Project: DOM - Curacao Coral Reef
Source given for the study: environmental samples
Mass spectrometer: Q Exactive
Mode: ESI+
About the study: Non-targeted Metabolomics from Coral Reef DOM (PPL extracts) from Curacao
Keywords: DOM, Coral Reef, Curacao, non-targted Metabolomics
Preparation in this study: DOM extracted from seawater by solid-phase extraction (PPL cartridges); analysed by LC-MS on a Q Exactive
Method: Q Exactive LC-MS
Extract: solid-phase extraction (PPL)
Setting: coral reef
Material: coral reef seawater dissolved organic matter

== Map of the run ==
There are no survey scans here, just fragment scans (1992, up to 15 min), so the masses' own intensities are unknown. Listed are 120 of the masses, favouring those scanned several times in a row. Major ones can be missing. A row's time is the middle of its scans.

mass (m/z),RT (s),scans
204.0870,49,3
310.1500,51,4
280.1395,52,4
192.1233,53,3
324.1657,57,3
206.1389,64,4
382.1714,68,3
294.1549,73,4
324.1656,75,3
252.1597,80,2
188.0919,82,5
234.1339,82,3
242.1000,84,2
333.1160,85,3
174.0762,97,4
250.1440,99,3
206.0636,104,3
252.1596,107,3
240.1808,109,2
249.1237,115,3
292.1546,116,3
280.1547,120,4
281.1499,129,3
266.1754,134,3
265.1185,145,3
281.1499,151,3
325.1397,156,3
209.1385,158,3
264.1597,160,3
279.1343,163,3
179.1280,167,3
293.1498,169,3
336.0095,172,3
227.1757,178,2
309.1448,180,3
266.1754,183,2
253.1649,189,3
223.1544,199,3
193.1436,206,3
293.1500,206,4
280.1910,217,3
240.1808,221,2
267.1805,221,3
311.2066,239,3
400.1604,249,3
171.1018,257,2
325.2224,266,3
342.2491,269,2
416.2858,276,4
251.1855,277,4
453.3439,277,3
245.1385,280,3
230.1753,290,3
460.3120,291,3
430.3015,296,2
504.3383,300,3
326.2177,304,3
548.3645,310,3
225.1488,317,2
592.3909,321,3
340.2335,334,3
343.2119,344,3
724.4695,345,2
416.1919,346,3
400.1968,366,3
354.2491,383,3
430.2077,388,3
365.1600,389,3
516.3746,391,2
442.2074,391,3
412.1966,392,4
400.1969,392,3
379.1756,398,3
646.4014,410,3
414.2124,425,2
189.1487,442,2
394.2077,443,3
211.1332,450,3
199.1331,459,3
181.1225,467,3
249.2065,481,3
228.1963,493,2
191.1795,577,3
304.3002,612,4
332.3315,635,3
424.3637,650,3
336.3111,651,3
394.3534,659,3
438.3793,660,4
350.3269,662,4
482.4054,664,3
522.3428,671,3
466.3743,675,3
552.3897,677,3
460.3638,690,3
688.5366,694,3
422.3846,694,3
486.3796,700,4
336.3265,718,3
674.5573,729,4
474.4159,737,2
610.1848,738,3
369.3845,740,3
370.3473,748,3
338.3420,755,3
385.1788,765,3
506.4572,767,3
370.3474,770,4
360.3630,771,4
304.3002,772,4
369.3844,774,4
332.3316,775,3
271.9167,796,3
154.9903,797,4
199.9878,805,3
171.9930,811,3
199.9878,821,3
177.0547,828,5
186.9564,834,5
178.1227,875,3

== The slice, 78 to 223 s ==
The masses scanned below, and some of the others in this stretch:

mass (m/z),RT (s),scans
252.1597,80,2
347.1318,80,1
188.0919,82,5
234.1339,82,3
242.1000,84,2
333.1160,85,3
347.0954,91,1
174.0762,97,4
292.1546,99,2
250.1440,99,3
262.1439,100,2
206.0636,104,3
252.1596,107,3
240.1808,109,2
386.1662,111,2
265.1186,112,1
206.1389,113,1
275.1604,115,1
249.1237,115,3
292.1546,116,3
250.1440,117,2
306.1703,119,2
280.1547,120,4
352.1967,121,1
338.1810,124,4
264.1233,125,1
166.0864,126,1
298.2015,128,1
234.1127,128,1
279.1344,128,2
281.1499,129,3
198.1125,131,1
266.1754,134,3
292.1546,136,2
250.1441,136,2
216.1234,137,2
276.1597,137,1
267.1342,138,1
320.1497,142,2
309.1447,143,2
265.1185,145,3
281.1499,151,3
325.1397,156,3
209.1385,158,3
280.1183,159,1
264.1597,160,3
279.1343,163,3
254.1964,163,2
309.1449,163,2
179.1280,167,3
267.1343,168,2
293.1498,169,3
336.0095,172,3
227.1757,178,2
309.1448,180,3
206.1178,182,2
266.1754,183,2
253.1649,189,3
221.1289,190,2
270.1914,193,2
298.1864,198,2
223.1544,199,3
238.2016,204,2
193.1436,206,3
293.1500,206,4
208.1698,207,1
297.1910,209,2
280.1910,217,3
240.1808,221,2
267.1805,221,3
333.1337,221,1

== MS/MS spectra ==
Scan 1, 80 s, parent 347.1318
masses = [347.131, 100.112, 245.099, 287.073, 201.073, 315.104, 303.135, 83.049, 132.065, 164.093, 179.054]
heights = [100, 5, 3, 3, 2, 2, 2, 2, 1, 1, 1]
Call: Losses from the precursor: CH4O to 315.104, C6H10O4 to 201.073. Small ions: 164.093 C7H10N5+, 132.065 C5H10NO3+, 100.112 C6H14N+, 83.049 C5H7O+. No formula scored well. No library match.

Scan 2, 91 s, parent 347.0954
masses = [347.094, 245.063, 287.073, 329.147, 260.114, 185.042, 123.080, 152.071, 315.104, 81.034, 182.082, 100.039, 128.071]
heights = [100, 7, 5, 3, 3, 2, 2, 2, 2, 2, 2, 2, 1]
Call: Tentative composition C12H20NaO10+.

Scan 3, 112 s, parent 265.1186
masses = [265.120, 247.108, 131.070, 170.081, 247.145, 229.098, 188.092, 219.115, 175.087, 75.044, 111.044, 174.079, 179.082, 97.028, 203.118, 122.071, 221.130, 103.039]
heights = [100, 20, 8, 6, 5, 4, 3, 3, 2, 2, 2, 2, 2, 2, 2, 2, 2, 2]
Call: The ion is C13H17N2O4+.
Peak formulas, by exact mass: 75.044: C3H7O2+ (loss of C10H10N2O2); 97.028: C5H5O2+ (loss of C8H12N2O2); 103.039: C4H7O3+ (loss of C9H10N2O); 111.044: C6H7O2+ (loss of C7H10N2O2); 131.070: C6H11O3+ (loss of C7H6N2O); 170.081: C8H12NO3+ (loss of C5H5NO); 174.079: C10H10N2O+•; 175.087: C10H11N2O+ (loss of C3H6O3); 179.082: C9H11N2O2+ (loss of C4H6O2); 188.092: C8H14NO4+ (loss of C5H3N); 203.118: C12H15N2O+ (loss of CH2O3); 229.098: C13H13N2O2+ (loss of 2 H2O); 247.108: C13H15N2O3+ (loss of H2O); 265.120: C13H17N2O4+ (precursor)

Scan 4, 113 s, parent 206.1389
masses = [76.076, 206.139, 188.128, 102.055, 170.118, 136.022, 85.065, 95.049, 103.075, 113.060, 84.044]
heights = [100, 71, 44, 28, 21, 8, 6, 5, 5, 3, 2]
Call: Neutral formula C9H19NO4 ([M+H]+); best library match Dexpanthenol, SMILES CC(C)(CO)C(O)C(=O)NCCCO. No standard was run, so an isomer is possible. (Lipids and lipid-like molecules / Fatty Acyls).
Peak formulas, by exact mass: 76.076: C3H10NO+ (loss of C6H10O3); 84.044: C4H6NO+; 85.065: C5H9O+ (loss of C4H11NO3); 95.049: C6H7O+; 102.055: C4H8NO2+ from *C(=O)NCCCO; 103.075: C5H11O2+ from *C(O)C(C)(C)CO; 113.060: C6H9O2+; 170.118: C9H16NO2+ (loss of 2 H2O); 188.128: C9H18NO3+ (loss of H2O); 206.139: C9H20NO4+ (precursor)

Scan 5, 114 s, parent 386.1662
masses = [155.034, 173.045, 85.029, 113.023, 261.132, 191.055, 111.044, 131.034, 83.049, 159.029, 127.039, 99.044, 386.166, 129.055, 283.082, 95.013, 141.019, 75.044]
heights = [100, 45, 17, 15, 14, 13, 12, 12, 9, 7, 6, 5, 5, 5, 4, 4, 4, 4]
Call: Likely formula C14H24O11 ([M+NH4]+, ion C14H28NO11+). Class: Organooxygen compounds.
Peak formulas, by exact mass: 83.049: C5H7O+; 85.029: C4H5O2+; 95.013: C5H3O2+; 99.044: C5H7O2+; 111.044: C6H7O2+; 113.023: C5H5O3+; 127.039: C6H7O3+; 129.055: C6H9O3+; 131.034: C5H7O4+; 141.019: C6H5O4+; 155.034: C7H7O4+; 159.029: C6H7O5+; 173.045: C7H9O5+; 191.055: C7H11O6+ (loss of C7H17NO5); 283.082: C13H15O7+; 386.166: C14H28NO11+ (precursor)

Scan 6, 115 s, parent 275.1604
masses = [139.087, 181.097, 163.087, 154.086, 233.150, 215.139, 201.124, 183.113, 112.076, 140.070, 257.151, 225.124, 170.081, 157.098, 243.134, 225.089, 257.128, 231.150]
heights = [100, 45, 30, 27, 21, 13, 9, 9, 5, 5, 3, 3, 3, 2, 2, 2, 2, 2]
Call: The ion is C12H23N2O5+.
Peak formulas, by exact mass: 112.076: C6H10NO+ (loss of C6H13NO4); 139.087: C7H11N2O+ (loss of C5H12O4); 140.070: C7H10NO2+ (loss of C5H13NO3); 154.086: C8H12NO2+ (loss of C4H11NO3); 163.087: C9H11N2O+; 181.097: C9H13N2O2+; 183.113: C9H15N2O2+ (loss of C3H8O3); 201.124: C9H17N2O3+ (loss of C3H6O2); 215.139: C10H19N2O3+ (loss of C2H4O2); 233.150: C10H21N2O4+ (loss of C2H2O)

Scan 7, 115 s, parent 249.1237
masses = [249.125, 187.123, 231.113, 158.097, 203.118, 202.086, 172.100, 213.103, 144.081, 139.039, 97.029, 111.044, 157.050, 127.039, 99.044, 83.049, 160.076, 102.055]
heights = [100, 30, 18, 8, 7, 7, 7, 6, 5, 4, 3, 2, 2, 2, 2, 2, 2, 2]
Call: Likely formula C13H16N2O3 ([M+H]+, ion C13H17N2O3+).
Peak formulas, by exact mass: 83.049: C5H7O+ (loss of C8H10N2O2); 97.029: C5H5O2+ (loss of C8H12N2O); 99.044: C5H7O2+ (loss of C8H10N2O); 102.055: C4H8NO2+ (loss of C9H9NO); 111.044: C6H7O2+ (loss of C7H10N2O); 127.039: C6H7O3+ (loss of C7H10N2); 139.039: C7H7O3+ (loss of C6H10N2); 144.081: C10H10N+ (loss of C3H7NO3); 158.097: C11H12N+ (loss of C2H5NO3); 160.076: C10H10NO+ (loss of C3H7NO2); 172.100: C11H12N2+•; 187.123: C12H15N2+ (loss of CH2O3); 202.086: C12H12NO2+ (loss of CH5NO); 203.118: C12H15N2O+ (loss of CH2O2); 213.103: C13H13N2O+ (loss of 2 H2O); 231.113: C13H15N2O2+ (loss of H2O); 249.125: C13H17N2O3+ (precursor)

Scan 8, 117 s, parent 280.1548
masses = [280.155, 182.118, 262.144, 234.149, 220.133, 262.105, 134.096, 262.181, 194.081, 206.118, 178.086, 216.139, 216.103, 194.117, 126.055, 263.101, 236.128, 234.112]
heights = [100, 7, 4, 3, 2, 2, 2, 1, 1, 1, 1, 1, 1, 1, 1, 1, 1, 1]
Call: The ion is C15H22NO4+.
Peak formulas, by exact mass: 126.055: C6H8NO2+ (loss of C9H14O2); 134.096: C9H12N+ (loss of C6H10O4); 178.086: C10H12NO2+ (loss of C5H10O2); 182.118: C10H16NO2+ (loss of C5H6O2); 194.081: C10H12NO3+ (loss of C5H10O); 194.117: C11H16NO2+ (loss of C4H6O2); 206.118: C12H16NO2+ (loss of C3H6O2); 216.103: C13H14NO2+; 216.139: C14H18NO+ (loss of CH2O2 + H2O); 220.133: C13H18NO2+ (loss of C2H4O2); 234.112: C13H16NO3+ (loss of C2H6O); 234.149: C14H20NO2+ (loss of CH2O2); 236.128: C13H18NO3+ (loss of C2H4O); 262.144: C15H20NO3+ (loss of H2O); 280.155: C15H22NO4+ (precursor)

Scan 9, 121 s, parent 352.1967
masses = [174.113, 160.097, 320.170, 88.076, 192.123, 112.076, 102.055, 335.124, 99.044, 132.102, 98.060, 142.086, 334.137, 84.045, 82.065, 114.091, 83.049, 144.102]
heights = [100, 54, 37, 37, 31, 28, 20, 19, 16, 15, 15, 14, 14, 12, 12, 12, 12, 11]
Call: Likely formula C15H29NO8 ([M+H]+, ion C15H30NO8+). Class: Organooxygen compounds.
Peak formulas, by exact mass: 82.065: C5H8N+; 83.049: C5H7O+; 84.045: C4H6NO+; 88.076: C4H10NO+; 98.060: C5H8NO+; 99.044: C5H7O2+; 102.055: C4H8NO2+; 112.076: C6H10NO+; 114.091: C6H12NO+; 132.102: C6H14NO2+; 142.086: C7H12NO2+; 144.102: C7H14NO2+; 160.097: C7H14NO3+ (loss of C8H16O5); 174.113: C8H16NO3+ (loss of C7H14O5); 192.123: C8H18NO4+ (loss of C7H12O4); 320.170: C14H26NO7+ (loss of CH4O)

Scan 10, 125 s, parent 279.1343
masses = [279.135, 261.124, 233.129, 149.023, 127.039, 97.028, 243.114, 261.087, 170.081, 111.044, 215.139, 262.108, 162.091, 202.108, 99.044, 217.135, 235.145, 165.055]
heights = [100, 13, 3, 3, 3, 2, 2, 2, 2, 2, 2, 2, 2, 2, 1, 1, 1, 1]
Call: Tentative composition C14H19N2O4+.
Peak formulas, by exact mass: 97.028: C5H5O2+ (loss of C9H14N2O2); 99.044: C5H7O2+ (loss of C9H12N2O2); 111.044: C6H7O2+ (loss of C8H12N2O2); 127.039: C6H7O3+ (loss of C8H12N2O); 149.023: C8H5O3+ (loss of C6H14N2O); 162.091: C10H12NO+ (loss of C4H7NO3); 165.055: C9H9O3+ (loss of C5H10N2O); 170.081: C8H12NO3+ (loss of C6H7NO); 202.108: C9H16NO4+ (loss of C5H3N); 217.135: C13H17N2O+ (loss of CH2O3); 233.129: C13H17N2O2+ (loss of CH2O2); 243.114: C14H15N2O2+ (loss of 2 H2O); 261.124: C14H17N2O3+ (loss of H2O); 262.108: C14H16NO4+ (loss of NH3); 279.135: C14H19N2O4+ (precursor)

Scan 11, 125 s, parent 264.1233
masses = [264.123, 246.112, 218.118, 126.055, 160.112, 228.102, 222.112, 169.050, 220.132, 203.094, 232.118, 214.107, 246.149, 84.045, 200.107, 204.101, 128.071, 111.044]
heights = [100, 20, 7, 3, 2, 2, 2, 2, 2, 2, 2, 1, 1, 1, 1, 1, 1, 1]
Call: The ion is C14H18NO4+.
Peak formulas, by exact mass: 84.045: C4H6NO+ (loss of C10H12O3); 111.044: C6H7O2+ (loss of C8H11NO2); 126.055: C6H8NO2+ (loss of C8H10O2); 128.071: C6H10NO2+ (loss of C8H8O2); 160.112: C11H14N+ (loss of C3H4O4); 169.050: C8H9O4+ (loss of C6H9N); 200.107: C13H14NO+ (loss of CH2O2 + H2O); 204.101: C12H14NO2+ (loss of C2H4O2); 214.107: C10H16NO4+ (loss of C4H2); 218.118: C13H16NO2+ (loss of CH2O2); 222.112: C12H16NO3+ (loss of C2H2O); 228.102: C14H14NO2+ (loss of 2 H2O); 246.112: C14H16NO3+ (loss of H2O); 264.123: C14H18NO4+ (precursor)

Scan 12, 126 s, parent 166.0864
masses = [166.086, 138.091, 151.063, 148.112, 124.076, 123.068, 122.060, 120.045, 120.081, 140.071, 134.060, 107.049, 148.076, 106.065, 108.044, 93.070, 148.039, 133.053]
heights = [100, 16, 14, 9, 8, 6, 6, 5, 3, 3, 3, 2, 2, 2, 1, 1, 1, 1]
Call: The ion is C9H12NO2+.
Peak formulas, by exact mass: 93.070: C7H9+ (loss of C2H3NO2); 106.065: C7H8N+ (loss of C2H4O2); 107.049: C7H7O+ (loss of C2H5NO); 108.044: C6H6NO+ (loss of C3H6O); 120.045: C7H6NO+ (loss of C2H6O); 120.081: C8H10N+ (loss of CH2O2); 122.060: C7H8NO+ (loss of C2H4O); 123.068: C7H9NO+•; 124.076: C7H10NO+ (loss of C2H2O); 134.060: C8H8NO+ (loss of CH4O); 138.091: C8H12NO+ (loss of CO); 140.071: C7H10NO2+ (loss of C2H2); 148.076: C9H10NO+ (loss of H2O); 151.063: C8H9NO2+•; 166.086: C9H12NO2+ (precursor)

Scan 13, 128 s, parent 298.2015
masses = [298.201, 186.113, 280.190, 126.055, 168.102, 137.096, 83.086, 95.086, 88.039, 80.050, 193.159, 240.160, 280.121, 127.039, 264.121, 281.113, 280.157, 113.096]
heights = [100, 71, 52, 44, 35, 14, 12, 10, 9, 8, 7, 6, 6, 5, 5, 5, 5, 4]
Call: The ion is C16H28NO4+.
Peak formulas, by exact mass: 80.050: C5H6N+; 83.086: C6H11+; 88.039: C3H6NO2+; 95.086: C7H11+; 113.096: C7H13O+ (loss of C9H15NO3); 126.055: C6H8NO2+ (loss of C10H20O2); 127.039: C6H7O3+ (loss of C10H21NO); 137.096: C9H13O+ (loss of C7H15NO3); 168.102: C9H14NO2+ (loss of C7H14O2); 186.113: C9H16NO3+ (loss of C7H12O); 193.159: C13H21O+ (loss of C3H7NO3); 240.160: C13H22NO3+ (loss of C3H6O); 280.190: C16H26NO3+ (loss of H2O); 298.201: C16H28NO4+ (precursor)

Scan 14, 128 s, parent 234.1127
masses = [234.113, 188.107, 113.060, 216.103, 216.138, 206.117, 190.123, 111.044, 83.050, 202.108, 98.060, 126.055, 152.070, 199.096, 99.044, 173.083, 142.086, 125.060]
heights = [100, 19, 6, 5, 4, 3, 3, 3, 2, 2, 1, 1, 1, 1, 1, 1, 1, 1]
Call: The ion is C13H16NO3+.
Peak formulas, by exact mass: 83.050: C5H7O+ (loss of C8H9NO2); 98.060: C5H8NO+ (loss of C8H8O2); 99.044: C5H7O2+ (loss of C8H9NO); 111.044: C6H7O2+ (loss of C7H9NO); 113.060: C6H9O2+ (loss of C7H7NO); 125.060: C7H9O2+ (loss of C6H7NO); 126.055: C6H8NO2+ (loss of C7H8O); 142.086: C7H12NO2+ (loss of C6H4O); 152.070: C8H10NO2+ (loss of C5H6O); 188.107: C12H14NO+ (loss of CH2O2); 190.123: C12H16NO+ (loss of CO2); 206.117: C12H16NO2+ (loss of CO); 216.103: C13H14NO2+ (loss of H2O); 234.113: C13H16NO3+ (precursor)

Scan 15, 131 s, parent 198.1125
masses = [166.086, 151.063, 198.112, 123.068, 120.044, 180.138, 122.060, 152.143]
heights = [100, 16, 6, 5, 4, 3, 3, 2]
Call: The ion is C10H16NO3+.
Peak formulas, by exact mass: 151.063: C8H9NO2+•; 166.086: C9H12NO2+ (loss of CH4O); 198.112: C10H16NO3+ (precursor)

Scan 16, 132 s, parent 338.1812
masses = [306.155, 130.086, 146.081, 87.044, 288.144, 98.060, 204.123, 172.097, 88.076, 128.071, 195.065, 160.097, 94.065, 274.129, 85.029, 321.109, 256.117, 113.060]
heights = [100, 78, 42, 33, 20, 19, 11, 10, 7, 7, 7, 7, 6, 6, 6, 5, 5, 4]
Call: Likely formula C14H27NO8 ([M+H]+, ion C14H28NO8+). Class: Organooxygen compounds.
Peak formulas, by exact mass: 85.029: C4H5O2+; 87.044: C4H7O2+; 88.076: C4H10NO+; 94.065: C6H8N+; 98.060: C5H8NO+; 113.060: C6H9O2+; 128.071: C6H10NO2+; 130.086: C6H12NO2+; 146.081: C6H12NO3+ (loss of C8H16O5); 160.097: C7H14NO3+ (loss of C7H14O5); 172.097: C8H14NO3+ (loss of C6H14O5); 204.123: C9H18NO4+ (loss of C5H10O4); 256.117: C12H18NO5+; 274.129: C12H20NO6+; 288.144: C13H22NO6+; 306.155: C13H24NO7+ (loss of CH4O)

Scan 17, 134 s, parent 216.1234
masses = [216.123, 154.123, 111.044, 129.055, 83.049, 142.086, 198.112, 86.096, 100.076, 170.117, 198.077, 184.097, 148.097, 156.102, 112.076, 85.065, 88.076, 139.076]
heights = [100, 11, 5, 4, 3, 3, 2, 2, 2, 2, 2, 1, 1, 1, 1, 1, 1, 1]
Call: Likely formula C10H17NO4 ([M+H]+, ion C10H18NO4+).
Peak formulas, by exact mass: 83.049: C5H7O+ (loss of C5H11NO3); 85.065: C5H9O+ (loss of C5H9NO3); 86.096: C5H12N+ (loss of C5H6O4); 88.076: C4H10NO+ (loss of C6H8O3); 100.076: C5H10NO+ (loss of C5H8O3); 111.044: C6H7O2+ (loss of C4H11NO2); 112.076: C6H10NO+ (loss of C4H8O3); 129.055: C6H9O3+ (loss of C4H9NO); 139.076: C8H11O2+ (loss of C2H7NO2); 142.086: C7H12NO2+ (loss of C3H6O2); 148.097: C6H14NO3+ (loss of C4H4O); 154.123: C9H16NO+ (loss of CH2O3); 156.102: C8H14NO2+ (loss of C2H4O2); 170.117: C9H16NO2+ (loss of CH2O2); 184.097: C9H14NO3+ (loss of CH4O); 198.112: C10H16NO3+ (loss of H2O); 216.123: C10H18NO4+ (precursor)

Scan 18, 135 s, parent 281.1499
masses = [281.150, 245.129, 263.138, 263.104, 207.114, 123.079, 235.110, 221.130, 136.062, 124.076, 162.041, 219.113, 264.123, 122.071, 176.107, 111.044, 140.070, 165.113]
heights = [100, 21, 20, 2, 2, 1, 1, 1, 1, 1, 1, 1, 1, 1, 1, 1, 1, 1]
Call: The ion is C14H21N2O4+.
Ranked candidates for C14H20N2O4 [M+H]+: NCCCC(NC(Cc1ccccc1)C(=O)O)C(=O)O (0.16); 2,5-bis(propylamino)terephthalic acid, CCCNc1cc(C(=O)O)c(NCCC)cc1C(=O)O (0.09); something else (0.75)
Peak formulas, by exact mass: 124.076: C7H10NO+ (loss of C7H11NO3); 207.114: C11H15N2O2+ (loss of C3H6O2); 219.113: C12H15N2O2+ (loss of C2H6O2); 245.129: C14H17N2O2+ (loss of 2 H2O); 263.138: C14H19N2O3+ (loss of H2O); 264.123: C14H18NO4+ (loss of NH3); 281.150: C14H21N2O4+ (precursor)

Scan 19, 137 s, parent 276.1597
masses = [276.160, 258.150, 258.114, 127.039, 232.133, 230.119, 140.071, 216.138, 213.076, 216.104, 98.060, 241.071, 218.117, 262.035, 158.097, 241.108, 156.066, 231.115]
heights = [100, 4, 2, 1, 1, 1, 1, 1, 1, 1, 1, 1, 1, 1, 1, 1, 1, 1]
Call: The ion is C16H22NO3+.
Peak formulas, by exact mass: 98.060: C5H8NO+ (loss of C11H14O2); 127.039: C6H7O3+ (loss of C10H15N); 140.071: C7H10NO2+ (loss of C9H12O); 156.066: C7H10NO3+ (loss of C9H12); 158.097: C11H12N+ (loss of C5H10O3); 216.138: C14H18NO+ (loss of C2H4O2); 218.117: C13H16NO2+ (loss of C3H6O); 230.119: C14H16NO2+ (loss of C2H6O); 232.133: C14H18NO2+ (loss of C2H4O); 258.150: C16H20NO2+ (loss of H2O); 276.160: C16H22NO3+ (precursor)

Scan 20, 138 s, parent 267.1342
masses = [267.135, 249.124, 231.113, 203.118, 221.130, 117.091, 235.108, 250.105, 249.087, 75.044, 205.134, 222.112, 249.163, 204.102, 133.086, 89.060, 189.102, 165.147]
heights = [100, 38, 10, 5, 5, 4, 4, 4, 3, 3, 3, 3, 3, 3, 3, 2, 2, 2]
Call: Likely formula C13H18N2O4 ([M+H]+, ion C13H19N2O4+).
Peak formulas, by exact mass: 75.044: C3H7O2+ (loss of C10H12N2O2); 89.060: C4H9O2+ (loss of C9H10N2O2); 117.091: C6H13O2+ (loss of C7H6N2O2); 133.086: C6H13O3+ (loss of C7H6N2O); 189.102: C11H13N2O+ (loss of C2H6O3); 203.118: C12H15N2O+ (loss of CH2O2 + H2O); 204.102: C12H14NO2+ (loss of CH5NO2); 205.134: C12H17N2O+ (loss of CH2O3); 222.112: C12H16NO3+ (loss of CH3NO); 231.113: C13H15N2O2+ (loss of 2 H2O); 235.108: C12H15N2O3+ (loss of CH4O); 249.124: C13H17N2O3+ (loss of H2O); 267.135: C13H19N2O4+ (precursor)

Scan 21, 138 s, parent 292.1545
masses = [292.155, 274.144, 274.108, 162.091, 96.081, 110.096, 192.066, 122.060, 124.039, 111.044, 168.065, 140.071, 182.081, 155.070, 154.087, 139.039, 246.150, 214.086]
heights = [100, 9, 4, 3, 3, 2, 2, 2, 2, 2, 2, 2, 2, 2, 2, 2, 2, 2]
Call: The ion is C16H22NO4+.
Peak formulas, by exact mass: 96.081: C6H10N+ (loss of C10H12O4); 110.096: C7H12N+ (loss of C9H10O4); 111.044: C6H7O2+ (loss of C10H15NO2); 122.060: C7H8NO+ (loss of C9H14O3); 124.039: C6H6NO2+ (loss of C10H16O2); 139.039: C7H7O3+ (loss of C9H15NO); 140.071: C7H10NO2+ (loss of C9H12O2); 154.087: C8H12NO2+ (loss of C8H10O2); 155.070: C8H11O3+ (loss of C8H11NO); 162.091: C10H12NO+ (loss of C6H10O3); 168.065: C8H10NO3+ (loss of C8H12O); 182.081: C9H12NO3+ (loss of C7H10O); 192.066: C10H10NO3+ (loss of C6H12O); 214.086: C13H12NO2+; 274.144: C16H20NO3+ (loss of H2O); 292.155: C16H22NO4+ (precursor)

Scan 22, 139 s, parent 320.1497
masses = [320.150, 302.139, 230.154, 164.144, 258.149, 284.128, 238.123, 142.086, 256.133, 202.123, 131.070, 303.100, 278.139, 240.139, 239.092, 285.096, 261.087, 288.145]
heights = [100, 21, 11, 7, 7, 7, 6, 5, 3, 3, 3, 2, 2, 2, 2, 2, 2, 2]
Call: Likely formula C17H21NO5 ([M+H]+, ion C17H22NO5+).
Peak formulas, by exact mass: 131.070: C6H11O3+ (loss of C11H11NO2); 142.086: C7H12NO2+ (loss of C10H10O3); 164.144: C11H18N+ (loss of C6H4O5); 202.123: C13H16NO+ (loss of C4H6O4); 230.154: C15H20NO+ (loss of C2H2O4); 238.123: C16H16NO+; 239.092: C12H15O5+ (loss of C5H7N); 240.139: C16H18NO+ (loss of CH4O4); 256.133: C16H18NO2+ (loss of CH2O2 + H2O); 258.149: C16H20NO2+ (loss of CH2O3); 278.139: C15H20NO4+ (loss of C2H2O); 284.128: C17H18NO3+ (loss of 2 H2O); 302.139: C17H20NO4+ (loss of H2O); 320.150: C17H22NO5+ (precursor)

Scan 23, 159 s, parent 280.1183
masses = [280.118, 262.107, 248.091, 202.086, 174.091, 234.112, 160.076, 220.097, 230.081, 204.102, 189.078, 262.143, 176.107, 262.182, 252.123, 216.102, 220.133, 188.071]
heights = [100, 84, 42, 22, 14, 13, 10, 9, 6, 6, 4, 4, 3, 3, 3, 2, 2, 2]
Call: Probably not a sample metabolite as such: calcium adduct ion, CaC11H23NO3Na+.

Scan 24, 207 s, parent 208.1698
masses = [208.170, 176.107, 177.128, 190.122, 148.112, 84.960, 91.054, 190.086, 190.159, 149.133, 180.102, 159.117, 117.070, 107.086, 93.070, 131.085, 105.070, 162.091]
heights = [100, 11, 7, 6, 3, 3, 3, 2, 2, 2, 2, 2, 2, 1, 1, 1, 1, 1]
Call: Tentative composition C13H22NO+.

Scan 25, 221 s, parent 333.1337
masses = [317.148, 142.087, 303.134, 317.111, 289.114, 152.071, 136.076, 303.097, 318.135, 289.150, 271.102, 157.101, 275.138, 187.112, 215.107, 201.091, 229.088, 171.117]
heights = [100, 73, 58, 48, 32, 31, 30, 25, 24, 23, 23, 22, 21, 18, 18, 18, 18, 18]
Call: Tentative composition C18H21O6+. The call may need more than this one scan. Some main peaks are unassigned, so the spectrum may be mixed.

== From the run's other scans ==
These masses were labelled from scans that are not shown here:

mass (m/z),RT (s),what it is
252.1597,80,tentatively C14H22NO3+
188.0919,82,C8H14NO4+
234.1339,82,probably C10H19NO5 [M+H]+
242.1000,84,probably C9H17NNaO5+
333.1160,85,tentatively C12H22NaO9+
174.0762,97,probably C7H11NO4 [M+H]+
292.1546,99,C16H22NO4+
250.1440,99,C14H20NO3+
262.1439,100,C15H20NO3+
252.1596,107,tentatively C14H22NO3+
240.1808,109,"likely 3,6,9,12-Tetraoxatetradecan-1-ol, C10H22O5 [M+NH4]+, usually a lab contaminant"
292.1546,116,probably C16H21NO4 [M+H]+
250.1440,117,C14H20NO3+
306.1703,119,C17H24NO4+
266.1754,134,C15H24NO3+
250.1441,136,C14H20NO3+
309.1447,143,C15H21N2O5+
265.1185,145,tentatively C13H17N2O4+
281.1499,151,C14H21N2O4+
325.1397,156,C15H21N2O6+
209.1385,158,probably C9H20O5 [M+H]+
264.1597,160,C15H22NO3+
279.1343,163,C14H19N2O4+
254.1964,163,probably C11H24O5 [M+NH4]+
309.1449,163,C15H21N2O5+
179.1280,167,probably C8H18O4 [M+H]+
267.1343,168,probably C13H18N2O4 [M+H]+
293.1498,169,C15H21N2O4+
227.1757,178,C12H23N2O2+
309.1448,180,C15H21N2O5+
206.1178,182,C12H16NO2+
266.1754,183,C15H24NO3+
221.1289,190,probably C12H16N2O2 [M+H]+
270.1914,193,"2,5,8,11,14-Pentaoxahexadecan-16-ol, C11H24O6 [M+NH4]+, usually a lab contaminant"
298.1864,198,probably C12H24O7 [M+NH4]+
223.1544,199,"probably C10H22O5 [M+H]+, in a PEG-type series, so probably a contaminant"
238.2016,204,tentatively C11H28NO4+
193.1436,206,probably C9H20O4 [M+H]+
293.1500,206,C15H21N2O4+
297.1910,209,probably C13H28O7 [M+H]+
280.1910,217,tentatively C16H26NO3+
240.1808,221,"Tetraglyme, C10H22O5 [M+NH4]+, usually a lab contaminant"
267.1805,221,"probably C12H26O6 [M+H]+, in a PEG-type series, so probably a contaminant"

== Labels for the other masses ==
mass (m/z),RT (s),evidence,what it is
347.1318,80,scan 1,unlabelled
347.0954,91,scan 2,tentatively C12H20NaO10+
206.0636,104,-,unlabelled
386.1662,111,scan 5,probably C14H24O11 [M+NH4]+
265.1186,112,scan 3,C13H17N2O4+
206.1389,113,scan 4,"putatively Dexpanthenol, C9H19NO4 [M+H]+"
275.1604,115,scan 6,C12H23N2O5+
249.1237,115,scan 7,probably C13H16N2O3 [M+H]+
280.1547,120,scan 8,C15H22NO4+
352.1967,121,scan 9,probably C15H29NO8 [M+H]+
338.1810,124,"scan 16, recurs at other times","probably C14H27NO8 [M+H]+ (perhaps background, or a peak's tail)"
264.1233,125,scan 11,C14H18NO4+
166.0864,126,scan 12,C9H12NO2+
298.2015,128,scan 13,C16H28NO4+
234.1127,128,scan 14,C13H16NO3+
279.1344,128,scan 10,tentatively C14H19N2O4+
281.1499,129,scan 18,C14H21N2O4+
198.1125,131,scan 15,C10H16NO3+
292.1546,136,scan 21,C16H22NO4+
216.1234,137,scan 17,probably C10H17NO4 [M+H]+
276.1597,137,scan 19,C16H22NO3+
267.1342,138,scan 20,probably C13H18N2O4 [M+H]+
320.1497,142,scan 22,probably C17H21NO5 [M+H]+
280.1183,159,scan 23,probably a calcium adduct ion
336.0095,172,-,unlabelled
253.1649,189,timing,"probably [M+H]+ of the molecule that gives 270.1914 (2,5,8,11,14-Pentaoxahexadecan-16-ol), usually a lab contaminant"
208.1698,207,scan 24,tentatively C13H22NO+
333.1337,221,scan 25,tentatively C18H21O6+ (the spectrum may be mixed)

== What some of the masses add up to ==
- At 193 s, 2 masses probably come from one molecule, 2,5,8,11,14-Pentaoxahexadecan-16-ol (C11H24O6), usually a lab contaminant: 270.1914 [M+NH4]+ and 253.1649 [M+H]+.